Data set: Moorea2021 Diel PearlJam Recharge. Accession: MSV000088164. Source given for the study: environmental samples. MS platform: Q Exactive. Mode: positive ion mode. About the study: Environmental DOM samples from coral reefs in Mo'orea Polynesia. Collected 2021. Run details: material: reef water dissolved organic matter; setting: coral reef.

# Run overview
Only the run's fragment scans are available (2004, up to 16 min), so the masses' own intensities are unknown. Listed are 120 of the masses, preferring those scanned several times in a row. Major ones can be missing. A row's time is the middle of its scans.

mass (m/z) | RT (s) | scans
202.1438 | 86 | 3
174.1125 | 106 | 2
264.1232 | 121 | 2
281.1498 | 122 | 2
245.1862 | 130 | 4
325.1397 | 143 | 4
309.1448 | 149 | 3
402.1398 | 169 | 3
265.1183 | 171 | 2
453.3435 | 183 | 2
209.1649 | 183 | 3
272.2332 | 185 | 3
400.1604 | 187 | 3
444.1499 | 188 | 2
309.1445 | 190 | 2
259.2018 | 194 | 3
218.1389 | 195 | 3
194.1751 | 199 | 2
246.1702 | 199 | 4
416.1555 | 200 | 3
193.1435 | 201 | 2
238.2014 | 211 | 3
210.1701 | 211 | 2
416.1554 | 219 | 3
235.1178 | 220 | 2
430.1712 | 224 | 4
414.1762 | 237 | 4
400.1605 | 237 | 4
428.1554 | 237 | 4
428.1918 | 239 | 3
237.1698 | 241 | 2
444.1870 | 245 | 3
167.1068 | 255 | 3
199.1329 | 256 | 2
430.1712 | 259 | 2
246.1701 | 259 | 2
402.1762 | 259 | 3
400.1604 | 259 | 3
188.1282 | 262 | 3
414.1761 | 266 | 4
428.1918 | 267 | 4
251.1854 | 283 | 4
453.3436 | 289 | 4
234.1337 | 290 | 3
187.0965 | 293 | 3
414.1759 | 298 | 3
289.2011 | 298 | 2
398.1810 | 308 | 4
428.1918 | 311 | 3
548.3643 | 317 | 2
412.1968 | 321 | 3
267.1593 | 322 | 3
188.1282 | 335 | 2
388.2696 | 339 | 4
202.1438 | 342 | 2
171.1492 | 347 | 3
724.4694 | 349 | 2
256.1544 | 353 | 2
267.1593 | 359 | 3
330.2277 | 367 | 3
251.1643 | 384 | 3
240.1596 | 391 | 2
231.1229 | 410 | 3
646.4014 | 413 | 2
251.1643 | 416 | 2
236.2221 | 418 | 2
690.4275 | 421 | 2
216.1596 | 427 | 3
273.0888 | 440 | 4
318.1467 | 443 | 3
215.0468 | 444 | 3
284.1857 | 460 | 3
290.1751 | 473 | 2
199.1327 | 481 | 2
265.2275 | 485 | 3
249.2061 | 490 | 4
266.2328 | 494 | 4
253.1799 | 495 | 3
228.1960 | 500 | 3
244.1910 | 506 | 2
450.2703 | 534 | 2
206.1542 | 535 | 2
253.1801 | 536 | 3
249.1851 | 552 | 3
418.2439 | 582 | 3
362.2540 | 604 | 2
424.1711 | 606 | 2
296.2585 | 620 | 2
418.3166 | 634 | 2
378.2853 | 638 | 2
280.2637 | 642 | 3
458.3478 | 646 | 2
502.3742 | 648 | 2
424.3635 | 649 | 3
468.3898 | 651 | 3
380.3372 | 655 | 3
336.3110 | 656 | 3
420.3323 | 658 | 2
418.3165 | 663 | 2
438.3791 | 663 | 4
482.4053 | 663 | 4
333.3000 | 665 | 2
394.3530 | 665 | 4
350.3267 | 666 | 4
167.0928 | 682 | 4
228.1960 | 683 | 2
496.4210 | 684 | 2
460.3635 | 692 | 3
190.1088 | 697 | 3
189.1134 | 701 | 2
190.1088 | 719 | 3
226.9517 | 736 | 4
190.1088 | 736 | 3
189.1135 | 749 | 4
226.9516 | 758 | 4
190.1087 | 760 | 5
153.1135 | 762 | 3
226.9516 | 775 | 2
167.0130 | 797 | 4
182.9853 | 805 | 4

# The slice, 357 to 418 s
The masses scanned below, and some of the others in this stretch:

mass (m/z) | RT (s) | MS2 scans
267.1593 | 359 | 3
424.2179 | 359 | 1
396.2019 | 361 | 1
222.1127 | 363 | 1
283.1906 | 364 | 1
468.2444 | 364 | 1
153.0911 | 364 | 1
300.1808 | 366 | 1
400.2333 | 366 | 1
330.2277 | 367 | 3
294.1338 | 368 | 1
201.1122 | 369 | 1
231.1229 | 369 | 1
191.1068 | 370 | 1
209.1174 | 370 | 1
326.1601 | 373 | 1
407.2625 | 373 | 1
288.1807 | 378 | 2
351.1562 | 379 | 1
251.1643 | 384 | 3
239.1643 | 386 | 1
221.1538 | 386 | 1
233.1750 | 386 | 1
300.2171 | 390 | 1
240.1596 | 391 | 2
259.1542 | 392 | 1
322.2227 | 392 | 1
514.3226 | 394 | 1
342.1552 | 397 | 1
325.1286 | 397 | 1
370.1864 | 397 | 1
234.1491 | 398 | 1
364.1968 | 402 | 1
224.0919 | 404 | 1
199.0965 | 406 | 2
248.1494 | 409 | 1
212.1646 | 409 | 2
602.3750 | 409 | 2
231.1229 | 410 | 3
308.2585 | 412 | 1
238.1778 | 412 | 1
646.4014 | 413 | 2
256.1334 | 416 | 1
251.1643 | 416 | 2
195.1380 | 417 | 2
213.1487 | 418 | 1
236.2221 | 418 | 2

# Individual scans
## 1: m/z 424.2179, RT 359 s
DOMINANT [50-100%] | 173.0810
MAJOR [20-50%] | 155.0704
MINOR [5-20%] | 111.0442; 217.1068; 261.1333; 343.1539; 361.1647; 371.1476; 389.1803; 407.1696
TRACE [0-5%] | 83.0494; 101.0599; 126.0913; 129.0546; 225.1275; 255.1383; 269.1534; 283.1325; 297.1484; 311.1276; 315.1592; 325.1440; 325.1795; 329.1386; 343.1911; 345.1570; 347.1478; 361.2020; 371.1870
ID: C18H34NO10+; most likely C18H30O10 as [M+NH4]+. No structure assigned. (p = 0.96). Likely class: Carboxylic acids and derivatives.
Candidates for C18H30O10 [M+NH4]+, with the chance of each: O=C(O)CCCCC(=O)OCCOCCOCCOC(=O)CCCCC(=O)O: 30% | O=C(CCCCC(=O)OCCOC(=O)CCCCC(=O)OCCO)OCCO: 5% | O=C(O)CCCCC(=O)OCCOCCOC(=O)CCCCC(=O)OCCO (in silico): 3% | not listed: 62%
Fragment ions: 111.0442 C6H7O2+ | 155.0704 C8H11O3+ | 173.0810 C8H13O4+ | 217.1068 C10H17O5+ | 261.1333 C12H21O6+ (C6H13NO4 lost) | 389.1803 C18H29O9+ (H2O + NH3 lost)

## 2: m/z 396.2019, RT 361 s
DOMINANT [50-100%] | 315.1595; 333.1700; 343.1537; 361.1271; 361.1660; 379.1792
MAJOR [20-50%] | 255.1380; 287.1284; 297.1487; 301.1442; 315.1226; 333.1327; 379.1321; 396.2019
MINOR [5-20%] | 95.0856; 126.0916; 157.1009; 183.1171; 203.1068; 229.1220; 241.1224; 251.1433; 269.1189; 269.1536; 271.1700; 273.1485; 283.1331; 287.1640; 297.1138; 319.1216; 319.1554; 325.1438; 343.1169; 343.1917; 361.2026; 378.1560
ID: C20H30NO7+; most likely C20H26O7 as [M+NH4]+. No structure assigned. (p = 0.96).
Fragment ions: 95.0856 C7H11+ | 157.1009 C12H13+ | 183.1171 C14H15+ | 203.1068 C13H15O2+ (C7H15NO5 lost) | 229.1220 C15H17O2+ (C5H13NO5 lost) | 251.1433 C18H19O+ | 255.1380 C17H19O2+ | 269.1536 C18H21O2+ | 271.1700 C18H23O2+ (C2H7NO5 lost) | 273.1485 C17H21O3+ (C3H9NO4 lost) | 283.1331 C18H19O3+ | 287.1284 C17H19O4+ | 287.1640 C18H23O3+ (C2H7NO4 lost) | 297.1487 C19H21O3+ | 301.1442 C18H21O4+ | 315.1226 C18H19O5+ | 315.1595 C19H23O4+ | 325.1438 C20H21O4+ | 333.1327 C18H21O6+ | 333.1700 C19H25O5+ (CH5NO2 lost) | 343.1537 C20H23O5+ (2 H2O + NH3 lost) | 361.1660 C20H25O6+ (H2O + NH3 lost) | 396.2019 C20H30NO7+ precursor

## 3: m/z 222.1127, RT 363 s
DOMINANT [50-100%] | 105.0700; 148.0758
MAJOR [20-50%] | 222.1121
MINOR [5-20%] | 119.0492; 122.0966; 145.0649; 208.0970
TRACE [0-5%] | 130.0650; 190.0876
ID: C12H16NO3+; most likely C12H15NO3 as [M+H]+. No structure assigned. (p = 0.99). Likely class: Fatty Acyls.
Candidates for C12H15NO3 [M+H]+, with the chance of each: methyl 3-oxo-3-(2-phenylethylamino)propanoate, COC(=O)CC(=O)NCCc1ccccc1: 18% | O=C(O)CCC(=O)NCCc1ccccc1: 4% | not listed: 78%
Fragment ions: 105.0700 C8H9+ (C4H7NO3 lost) | 119.0492 C8H7O+ (C4H9NO2 lost) | 122.0966 C8H12N+ (C4H4O3 lost) | 145.0649 C10H9O+ (C2H7NO2 lost) | 148.0758 C9H10NO+ (C3H6O2 lost) | 208.0970 C11H14NO3+ (CH2 lost) | 222.1121 C12H16NO3+ precursor

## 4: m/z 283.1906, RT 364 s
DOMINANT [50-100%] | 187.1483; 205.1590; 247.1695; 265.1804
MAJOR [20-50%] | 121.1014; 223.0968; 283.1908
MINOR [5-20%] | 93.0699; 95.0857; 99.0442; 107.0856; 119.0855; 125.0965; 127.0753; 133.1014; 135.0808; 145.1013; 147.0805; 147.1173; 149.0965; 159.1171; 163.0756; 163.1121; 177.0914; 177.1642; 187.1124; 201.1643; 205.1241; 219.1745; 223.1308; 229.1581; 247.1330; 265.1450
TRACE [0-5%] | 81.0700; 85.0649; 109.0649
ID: C16H27O4+; most likely C16H26O4 as [M+H]+. No structure assigned. (p = 0.95).
Fragment ions: 81.0700 C6H9+ | 85.0649 C5H9O+ (C11H18O3 lost) | 93.0699 C7H9+ (C9H18O4 lost) | 95.0857 C7H11+ (C9H16O4 lost) | 99.0442 C5H7O2+ (C11H20O2 lost) | 107.0856 C8H11+ (C8H16O4 lost) | 109.0649 C7H9O+ (C9H18O3 lost) | 119.0855 C9H11+ (C7H16O4 lost) | 121.1014 C9H13+ (C7H14O4 lost) | 125.0965 C8H13O+ (C8H14O3 lost) | 127.0753 C7H11O2+ (C9H16O2 lost) | 133.1014 C10H13+ (C6H14O4 lost) | 135.0808 C9H11O+ (C7H16O3 lost) | 145.1013 C11H13+ | 147.0805 C10H11O+ | 147.1173 C11H15+ (C5H12O4 lost) | 149.0965 C10H13O+ (C6H14O3 lost) | 163.1121 C11H15O+ (C5H12O3 lost) | 177.1642 C13H21+ (C3H6O4 lost) | 187.1124 C13H15O+ | 187.1483 C14H19+ | 201.1643 C15H21+ | 205.1590 C14H21O+ (C2H6O3 lost) | 219.1745 C15H23O+ (CH2O2 + H2O lost) | 229.1581 C16H21O+ (3 H2O lost) | 247.1695 C16H23O2+ (2 H2O lost) | 265.1804 C16H25O3+ (H2O lost) | 283.1908 C16H27O4+ precursor

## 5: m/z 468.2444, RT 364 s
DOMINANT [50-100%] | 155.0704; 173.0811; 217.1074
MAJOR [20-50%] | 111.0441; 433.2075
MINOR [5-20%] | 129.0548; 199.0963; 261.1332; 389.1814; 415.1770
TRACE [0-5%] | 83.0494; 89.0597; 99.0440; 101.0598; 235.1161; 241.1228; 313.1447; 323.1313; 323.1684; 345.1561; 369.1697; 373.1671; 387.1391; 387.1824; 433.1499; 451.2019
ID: C20H38NO11+; most likely C20H34O11 as [M+NH4]+. No structure assigned. (p = 0.95). Likely class: Carboxylic acids and derivatives.
Candidates for C20H34O11 [M+NH4]+, with the chance of each: O=C(O)CCCCC(=O)OCCOCCOCCOCCOC(=O)CCCCC(=O)O: 7% | O=C(CCCCC(=O)OCCOCCOC(=O)CCCCC(=O)OCCO)OCCO (in silico): 5% | not listed: 88%
Fragment ions: 83.0494 C5H7O+ | 101.0598 C5H9O2+ | 111.0441 C6H7O2+ | 129.0548 C6H9O3+ | 155.0704 C8H11O3+ | 173.0811 C8H13O4+ | 199.0963 C10H15O4+ | 217.1074 C10H17O5+ | 261.1332 C12H21O6+ | 389.1814 C18H29O9+ | 433.2075 C20H33O10+ (H2O + NH3 lost)

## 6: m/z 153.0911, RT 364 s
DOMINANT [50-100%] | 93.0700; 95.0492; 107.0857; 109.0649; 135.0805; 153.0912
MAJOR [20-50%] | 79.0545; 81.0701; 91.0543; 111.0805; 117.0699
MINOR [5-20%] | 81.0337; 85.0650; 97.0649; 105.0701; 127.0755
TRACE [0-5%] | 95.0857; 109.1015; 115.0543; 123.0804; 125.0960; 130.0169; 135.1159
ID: Ion formula C9H13O2+; adduct and structure open. (p = 1.00).
Fragment ions: 79.0545 C6H7+ (C3H6O2 lost) | 81.0337 C5H5O+ (C4H8O lost) | 81.0701 C6H9+ (C3H4O2 lost) | 85.0650 C5H9O+ (C4H4O lost) | 91.0543 C7H7+ (C2H6O2 lost) | 93.0700 C7H9+ (C2H4O2 lost) | 95.0492 C6H7O+ (C3H6O lost) | 97.0649 C6H9O+ (C3H4O lost) | 105.0701 C8H9+ (CH4O2 lost) | 107.0857 C8H11+ (CH2O2 lost) | 109.0649 C7H9O+ (C2H4O lost) | 111.0805 C7H11O+ (C2H2O lost) | 117.0699 C9H9+ (2 H2O lost) | 127.0755 C7H11O2+ (C2H2 lost) | 135.0805 C9H11O+ (H2O lost) | 153.0912 C9H13O2+ precursor

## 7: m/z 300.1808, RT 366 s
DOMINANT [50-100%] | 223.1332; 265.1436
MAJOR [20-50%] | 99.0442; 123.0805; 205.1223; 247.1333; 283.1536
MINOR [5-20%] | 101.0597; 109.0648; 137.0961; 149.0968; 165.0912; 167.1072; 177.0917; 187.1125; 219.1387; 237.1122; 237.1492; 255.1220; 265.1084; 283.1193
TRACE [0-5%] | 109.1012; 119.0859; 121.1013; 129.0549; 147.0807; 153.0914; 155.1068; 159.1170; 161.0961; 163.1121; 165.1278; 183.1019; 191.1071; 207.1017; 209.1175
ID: C15H26NO5+; most likely C15H22O5 as [M+NH4]+. No structure assigned. (p = 0.97).
Candidates for C15H22O5 [M+NH4]+, with the chance of each: 2,5,8,11,14-Pentadecanepentone, CC(=O)CCC(=O)CCC(=O)CCC(=O)CCC(C)=O: 13% | not listed: 87%
Fragment ions: 99.0442 C5H7O2+ | 101.0597 C5H9O2+ (C10H17NO3 lost) | 109.0648 C7H9O+ (C8H17NO4 lost) | 123.0805 C8H11O+ (C7H15NO4 lost) | 129.0549 C6H9O3+ (C9H17NO2 lost) | 137.0961 C9H13O+ (C6H13NO4 lost) | 149.0968 C10H13O+ (C5H13NO4 lost) | 153.0914 C9H13O2+ (C6H13NO3 lost) | 155.1068 C9H15O2+ (C6H11NO3 lost) | 161.0961 C11H13O+ | 163.1121 C11H15O+ (C4H11NO4 lost) | 165.0912 C10H13O2+ (C5H13NO3 lost) | 167.1072 C10H15O2+ (C5H11NO3 lost) | 183.1019 C10H15O3+ (C5H11NO2 lost) | 187.1125 C13H15O+ | 191.1071 C12H15O2+ | 205.1223 C13H17O2+ | 207.1017 C12H15O3+ | 219.1387 C14H19O2+ | 223.1332 C13H19O3+ (C2H7NO2 lost) | 237.1122 C13H17O4+ | 237.1492 C14H21O3+ (CH5NO2 lost) | 247.1333 C15H19O3+ (2 H2O + NH3 lost) | 255.1220 C13H19O5+ (C2H7N lost) | 265.1436 C15H21O4+ (H2O + NH3 lost) | 283.1536 C15H23O5+ (NH3 lost)

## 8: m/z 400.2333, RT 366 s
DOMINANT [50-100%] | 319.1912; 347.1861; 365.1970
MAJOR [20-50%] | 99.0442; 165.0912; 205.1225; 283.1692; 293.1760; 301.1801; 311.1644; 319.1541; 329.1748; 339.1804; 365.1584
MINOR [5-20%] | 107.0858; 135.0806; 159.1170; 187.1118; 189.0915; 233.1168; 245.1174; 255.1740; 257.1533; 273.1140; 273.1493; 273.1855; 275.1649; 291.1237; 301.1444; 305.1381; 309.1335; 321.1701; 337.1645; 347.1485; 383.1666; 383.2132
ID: C20H34NO7+; most likely C20H30O7 as [M+NH4]+. No structure assigned. (p = 0.96).
Fragment ions: 99.0442 C5H7O2+ | 107.0858 C8H11+ | 135.0806 C9H11O+ | 159.1170 C12H15+ | 165.0912 C10H13O2+ | 187.1118 C13H15O+ | 189.0915 C12H13O2+ | 205.1225 C13H17O2+ (C7H17NO5 lost) | 255.1740 C18H23O+ | 257.1533 C17H21O2+ | 273.1493 C17H21O3+ | 273.1855 C18H25O2+ | 275.1649 C17H23O3+ | 283.1692 C19H23O2+ | 293.1760 C17H25O4+ (C3H9NO3 lost) | 301.1444 C18H21O4+ | 301.1801 C19H25O3+ | 305.1381 C17H21O5+ | 311.1644 C20H23O3+ | 319.1541 C18H23O5+ | 319.1912 C19H27O4+ | 321.1701 C18H25O5+ | 329.1748 C20H25O4+ | 337.1645 C18H25O6+ | 339.1804 C18H27O6+ (C2H7NO lost) | 347.1861 C20H27O5+ (2 H2O + NH3 lost) | 365.1970 C20H29O6+ (H2O + NH3 lost)

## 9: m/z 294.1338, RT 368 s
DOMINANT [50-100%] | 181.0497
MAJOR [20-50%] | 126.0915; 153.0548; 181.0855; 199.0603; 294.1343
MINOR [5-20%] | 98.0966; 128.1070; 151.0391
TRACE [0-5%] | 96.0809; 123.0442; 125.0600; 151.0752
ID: Ion formula C15H20NO5+; adduct and structure open. (p = 1.00).
Fragment ions: 98.0966 C6H12N+ (C9H8O5 lost) | 125.0600 C7H9O2+ (C8H11NO3 lost) | 126.0915 C7H12NO+ (C8H8O4 lost) | 128.1070 C7H14NO+ (C8H6O4 lost) | 151.0391 C8H7O3+ (C7H13NO2 lost) | 153.0548 C8H9O3+ (C7H11NO2 lost) | 181.0497 C9H9O4+ (C6H11NO lost) | 181.0855 C10H13O3+ (C5H7NO2 lost) | 199.0603 C9H11O5+ (C6H9N lost) | 294.1343 C15H20NO5+ precursor

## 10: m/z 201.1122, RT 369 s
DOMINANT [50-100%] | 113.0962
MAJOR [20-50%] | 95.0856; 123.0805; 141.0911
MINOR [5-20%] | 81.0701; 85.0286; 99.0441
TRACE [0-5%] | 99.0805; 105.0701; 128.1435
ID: Ion formula C10H17O4+; adduct and structure open. (p = 1.00).
Fragment ions: 81.0701 C6H9+ (C4H8O4 lost) | 85.0286 C4H5O2+ (C6H12O2 lost) | 95.0856 C7H11+ (C3H6O4 lost) | 99.0441 C5H7O2+ (C5H10O2 lost) | 113.0962 C7H13O+ (C3H4O3 lost) | 123.0805 C8H11O+ (C2H6O3 lost) | 141.0911 C8H13O2+ (C2H4O2 lost)

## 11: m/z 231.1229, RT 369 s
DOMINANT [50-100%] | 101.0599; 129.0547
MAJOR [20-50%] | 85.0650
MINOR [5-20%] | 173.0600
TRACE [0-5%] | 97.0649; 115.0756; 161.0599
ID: C11H19O5+; most likely C11H18O5 as [M+H]+. No structure assigned. (p = 0.77).
Fragment ions: 85.0650 C5H9O+ (C6H10O4 lost) | 101.0599 C5H9O2+ (C6H10O3 lost) | 129.0547 C6H9O3+ (C5H10O2 lost)

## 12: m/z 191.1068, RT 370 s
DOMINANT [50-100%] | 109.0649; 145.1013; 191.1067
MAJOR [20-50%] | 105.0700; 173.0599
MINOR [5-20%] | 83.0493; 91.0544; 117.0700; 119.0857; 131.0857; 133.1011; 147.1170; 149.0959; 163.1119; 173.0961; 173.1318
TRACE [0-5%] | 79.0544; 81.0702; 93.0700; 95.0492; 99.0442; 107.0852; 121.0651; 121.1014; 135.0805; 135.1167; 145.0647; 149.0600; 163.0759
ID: Ion formula C12H15O2+; adduct and structure open. (p = 1.00).
Fragment ions: 81.0702 C6H9+ (C6H6O2 lost) | 83.0493 C5H7O+ (C7H8O lost) | 91.0544 C7H7+ (C5H8O2 lost) | 105.0700 C8H9+ (C4H6O2 lost) | 109.0649 C7H9O+ (C5H6O lost) | 117.0700 C9H9+ (C3H6O2 lost) | 119.0857 C9H11+ (C3H4O2 lost) | 131.0857 C10H11+ (C2H4O2 lost) | 133.1011 C10H13+ (C2H2O2 lost) | 145.1013 C11H13+ (CH2O2 lost) | 147.1170 C11H15+ (CO2 lost) | 149.0959 C10H13O+ (C2H2O lost) | 163.1119 C11H15O+ (CO lost) | 173.0961 C12H13O+ (H2O lost) | 191.1067 C12H15O2+ precursor

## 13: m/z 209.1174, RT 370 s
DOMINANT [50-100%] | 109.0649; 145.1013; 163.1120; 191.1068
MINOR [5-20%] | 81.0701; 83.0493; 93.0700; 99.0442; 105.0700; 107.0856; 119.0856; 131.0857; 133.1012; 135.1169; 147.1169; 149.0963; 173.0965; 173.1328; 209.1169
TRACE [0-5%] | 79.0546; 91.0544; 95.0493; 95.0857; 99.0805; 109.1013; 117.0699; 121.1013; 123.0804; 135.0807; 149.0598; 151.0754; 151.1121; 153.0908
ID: C12H17O3+; most likely C12H16O3 as [M+H]+. No structure assigned. (p = 0.73).
Fragment ions: 81.0701 C6H9+ (C6H8O3 lost) | 83.0493 C5H7O+ (C7H10O2 lost) | 93.0700 C7H9+ (C5H8O3 lost) | 99.0442 C5H7O2+ (C7H10O lost) | 105.0700 C8H9+ (C4H8O3 lost) | 107.0856 C8H11+ (C4H6O3 lost) | 109.0649 C7H9O+ (C5H8O2 lost) | 109.1013 C8H13+ (C4H4O3 lost) | 119.0856 C9H11+ (C3H6O3 lost) | 121.1013 C9H13+ (C3H4O3 lost) | 123.0804 C8H11O+ (C4H6O2 lost) | 131.0857 C10H11+ (C2H6O3 lost) | 133.1012 C10H13+ (C2H4O3 lost) | 135.1169 C10H15+ (C2H2O3 lost) | 145.1013 C11H13+ (CH2O2 + H2O lost) | 147.1169 C11H15+ (CH2O3 lost) | 149.0963 C10H13O+ (C2H4O2 lost) | 163.1120 C11H15O+ (CH2O2 lost) | 173.0965 C12H13O+ (2 H2O lost) | 191.1068 C12H15O2+ (H2O lost) | 209.1169 C12H17O3+ precursor

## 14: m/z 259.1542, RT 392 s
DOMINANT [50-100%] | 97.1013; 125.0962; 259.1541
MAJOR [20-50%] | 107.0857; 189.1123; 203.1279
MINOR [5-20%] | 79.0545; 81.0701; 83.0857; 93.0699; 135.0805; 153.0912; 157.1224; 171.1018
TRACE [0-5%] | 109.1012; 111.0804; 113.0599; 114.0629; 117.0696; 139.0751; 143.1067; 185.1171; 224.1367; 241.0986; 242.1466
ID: Level 3: related to the [M+H]+ ion of Azelaic acid, O=C(O)CCCCCCCC(=O)O, with +C4H6O (+70.0419 Da). Ion C13H23O5+, neutral C13H22O5. Treat the relationship as a lead only.
Fragment ions: 79.0545 C6H7+ (C7H16O5 lost) | 81.0701 C6H9+ (C7H14O5 lost) | 83.0857 C6H11+ (C7H12O5 lost) | 93.0699 C7H9+ (C6H14O5 lost) | 97.1013 C7H13+ (C6H10O5 lost) | 107.0857 C8H11+ (C5H12O5 lost) | 109.1012 C8H13+ (C5H10O5 lost) | 111.0804 C7H11O+ (C6H12O4 lost) | 117.0696 C9H9+ | 125.0962 C8H13O+ (C5H10O4 lost) | 135.0805 C9H11O+ | 139.0751 C8H11O2+ (C5H12O3 lost) | 143.1067 C8H15O2+ (C5H8O3 lost) | 153.0912 C9H13O2+ (C4H10O3 lost) | 171.1018 C9H15O3+ (C4H8O2 lost) | 189.1123 C9H17O4+ (C4H6O lost) | 259.1541 C13H23O5+ precursor

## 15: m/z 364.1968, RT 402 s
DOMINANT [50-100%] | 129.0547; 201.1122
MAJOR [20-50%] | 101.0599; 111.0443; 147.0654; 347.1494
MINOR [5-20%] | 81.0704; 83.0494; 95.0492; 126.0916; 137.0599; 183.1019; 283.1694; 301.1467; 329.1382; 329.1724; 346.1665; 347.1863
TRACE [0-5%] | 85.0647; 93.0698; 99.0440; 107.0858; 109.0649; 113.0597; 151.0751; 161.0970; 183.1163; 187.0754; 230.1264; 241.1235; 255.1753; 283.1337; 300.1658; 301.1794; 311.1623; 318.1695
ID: C16H30NO8+; most likely C16H26O8 as [M+NH4]+. No structure assigned. (p = 0.97). Likely class: Carboxylic acids and derivatives.
Candidates for C16H26O8 [M+NH4]+, with the chance of each: 6-[4-(5-carboxypentanoyloxy)butoxy]-6-oxohexanoic acid, O=C(O)CCCCC(=O)OCCCCOC(=O)CCCCC(=O)O: 37% | 6-[3-(5-carboxypentanoyloxy)butoxy]-6-oxohexanoic acid, CC(CCOC(=O)CCCCC(=O)O)OC(=O)CCCCC(=O)O: 10% | not listed: 53%
Fragment ions: 81.0704 C6H9+ | 83.0494 C5H7O+ | 95.0492 C6H7O+ | 101.0599 C5H9O2+ | 107.0858 C8H11+ | 109.0649 C7H9O+ | 111.0443 C6H7O2+ | 129.0547 C6H9O3+ | 137.0599 C8H9O2+ | 147.0654 C6H11O4+ | 151.0751 C9H11O2+ | 183.1019 C10H15O3+ (C6H15NO5 lost) | 201.1122 C10H17O4+ (C6H13NO4 lost)

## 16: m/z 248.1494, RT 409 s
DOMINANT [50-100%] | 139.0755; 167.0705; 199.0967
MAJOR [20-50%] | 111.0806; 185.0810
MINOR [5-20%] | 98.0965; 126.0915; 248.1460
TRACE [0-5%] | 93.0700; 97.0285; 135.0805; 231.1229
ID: C11H22NO5+; most likely C11H18O5 as [M+NH4]+. No structure assigned. (p = 0.97). Likely class: Keto acids and derivatives.
Fragment ions: 111.0806 C7H11O+ (C4H11NO4 lost) | 139.0755 C8H11O2+ | 167.0705 C9H11O3+ | 185.0810 C9H13O4+ | 199.0967 C10H15O4+

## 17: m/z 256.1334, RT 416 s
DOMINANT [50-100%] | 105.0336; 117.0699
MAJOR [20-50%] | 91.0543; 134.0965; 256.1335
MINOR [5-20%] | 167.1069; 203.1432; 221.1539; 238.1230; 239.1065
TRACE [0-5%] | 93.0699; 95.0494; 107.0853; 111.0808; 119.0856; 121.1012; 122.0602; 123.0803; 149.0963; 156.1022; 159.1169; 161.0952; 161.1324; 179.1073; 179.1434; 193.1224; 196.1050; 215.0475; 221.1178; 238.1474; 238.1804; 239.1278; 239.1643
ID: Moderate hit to N-Benzoyl-L-phenylalaninol, O=C(NC(CO)Cc1ccccc1)c1ccccc1; C16H17NO2 as [M+H]+. The formula is firmer than the structure. (Benzenoids / Benzene and substituted derivatives).
Fragment ions: 91.0543 C7H7+ (C9H11NO2 lost) | 95.0494 C6H7O+ (C10H11NO lost) | 105.0336 C7H5O+ (C9H13NO lost) | 117.0699 C9H9+ (C7H9NO2 lost) | 122.0602 C7H8NO+ (C9H10O lost) | 134.0965 C9H12N+ (C7H6O2 lost) | 238.1230 C16H16NO+ (H2O lost) | 239.1065 C16H15O2+ (NH3 lost) | 256.1335 C16H18NO2+ precursor

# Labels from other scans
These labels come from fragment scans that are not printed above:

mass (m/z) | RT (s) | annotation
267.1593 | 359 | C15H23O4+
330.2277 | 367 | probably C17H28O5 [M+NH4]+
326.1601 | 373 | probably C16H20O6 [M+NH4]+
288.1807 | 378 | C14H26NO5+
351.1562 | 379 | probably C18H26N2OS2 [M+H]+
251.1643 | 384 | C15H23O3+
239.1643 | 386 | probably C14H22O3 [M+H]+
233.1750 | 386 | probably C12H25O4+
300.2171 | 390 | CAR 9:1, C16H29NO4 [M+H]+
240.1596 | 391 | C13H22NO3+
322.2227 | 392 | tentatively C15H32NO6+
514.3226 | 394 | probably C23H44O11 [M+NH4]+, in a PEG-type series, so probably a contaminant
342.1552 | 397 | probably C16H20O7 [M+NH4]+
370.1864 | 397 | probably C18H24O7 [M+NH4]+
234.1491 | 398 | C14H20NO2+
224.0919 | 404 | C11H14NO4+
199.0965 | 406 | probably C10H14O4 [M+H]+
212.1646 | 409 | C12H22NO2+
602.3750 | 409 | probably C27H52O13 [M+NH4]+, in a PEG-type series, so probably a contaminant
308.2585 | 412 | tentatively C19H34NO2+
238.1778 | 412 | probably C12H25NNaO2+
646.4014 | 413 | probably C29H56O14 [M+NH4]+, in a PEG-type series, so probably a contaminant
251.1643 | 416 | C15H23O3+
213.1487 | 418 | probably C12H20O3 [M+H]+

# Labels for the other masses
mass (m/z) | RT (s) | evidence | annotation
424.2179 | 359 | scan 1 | probably C18H30O10 [M+NH4]+
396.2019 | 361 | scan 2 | probably C20H26O7 [M+NH4]+
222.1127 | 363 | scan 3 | probably C12H15NO3 [M+H]+
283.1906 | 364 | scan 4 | probably C16H26O4 [M+H]+
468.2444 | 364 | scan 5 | probably C20H34O11 [M+NH4]+
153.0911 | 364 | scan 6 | C9H13O2+
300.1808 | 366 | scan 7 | probably C15H22O5 [M+NH4]+
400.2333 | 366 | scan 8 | probably C20H30O7 [M+NH4]+
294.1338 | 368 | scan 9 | C15H20NO5+
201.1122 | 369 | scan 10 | C10H17O4+
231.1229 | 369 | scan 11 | probably C11H18O5 [M+H]+
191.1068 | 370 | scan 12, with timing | probably [M+H-H2O]+ of the molecule that gives 209.1174 (C12H16O3)
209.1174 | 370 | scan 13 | probably C12H16O3 [M+H]+
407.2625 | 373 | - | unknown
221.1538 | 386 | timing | probably [M+H-H2O]+ of the molecule that gives 239.1643 (C14H22O3)
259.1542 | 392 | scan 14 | probably C13H22O5 [M+H]+
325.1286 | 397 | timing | probably [M+H]+ of the molecule that gives 342.1552 (C16H20O7)
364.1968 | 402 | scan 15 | probably C16H26O8 [M+NH4]+
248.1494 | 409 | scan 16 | probably C11H18O5 [M+NH4]+
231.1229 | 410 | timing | probably [M+H]+ of the molecule that gives 248.1494 (C11H18O5)
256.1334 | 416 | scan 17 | tentatively N-Benzoyl-L-phenylalaninol or an isomer, C16H17NO2 [M+H]+
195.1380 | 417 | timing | probably [M+H-H2O]+ of the molecule that gives 213.1487 (C12H20O3)
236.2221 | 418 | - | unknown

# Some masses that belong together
- At 370 s, 2 masses probably come from one molecule, C12H16O3: 209.1174 [M+H]+ and 191.1068 [M+H-H2O]+.
- At 386 s, 2 masses probably come from one molecule, C14H22O3: 239.1643 [M+H]+ and 221.1538 [M+H-H2O]+.
- At 397 s, 2 masses probably come from one molecule, C16H20O7: 342.1552 [M+NH4]+ and 325.1286 [M+H]+.
- At 409 s, 2 masses probably come from one molecule, C11H18O5: 248.1494 [M+NH4]+ and 231.1229 [M+H]+.
- At 418 s, 2 masses probably come from one molecule, C12H20O3: 213.1487 [M+H]+ and 195.1380 [M+H-H2O]+.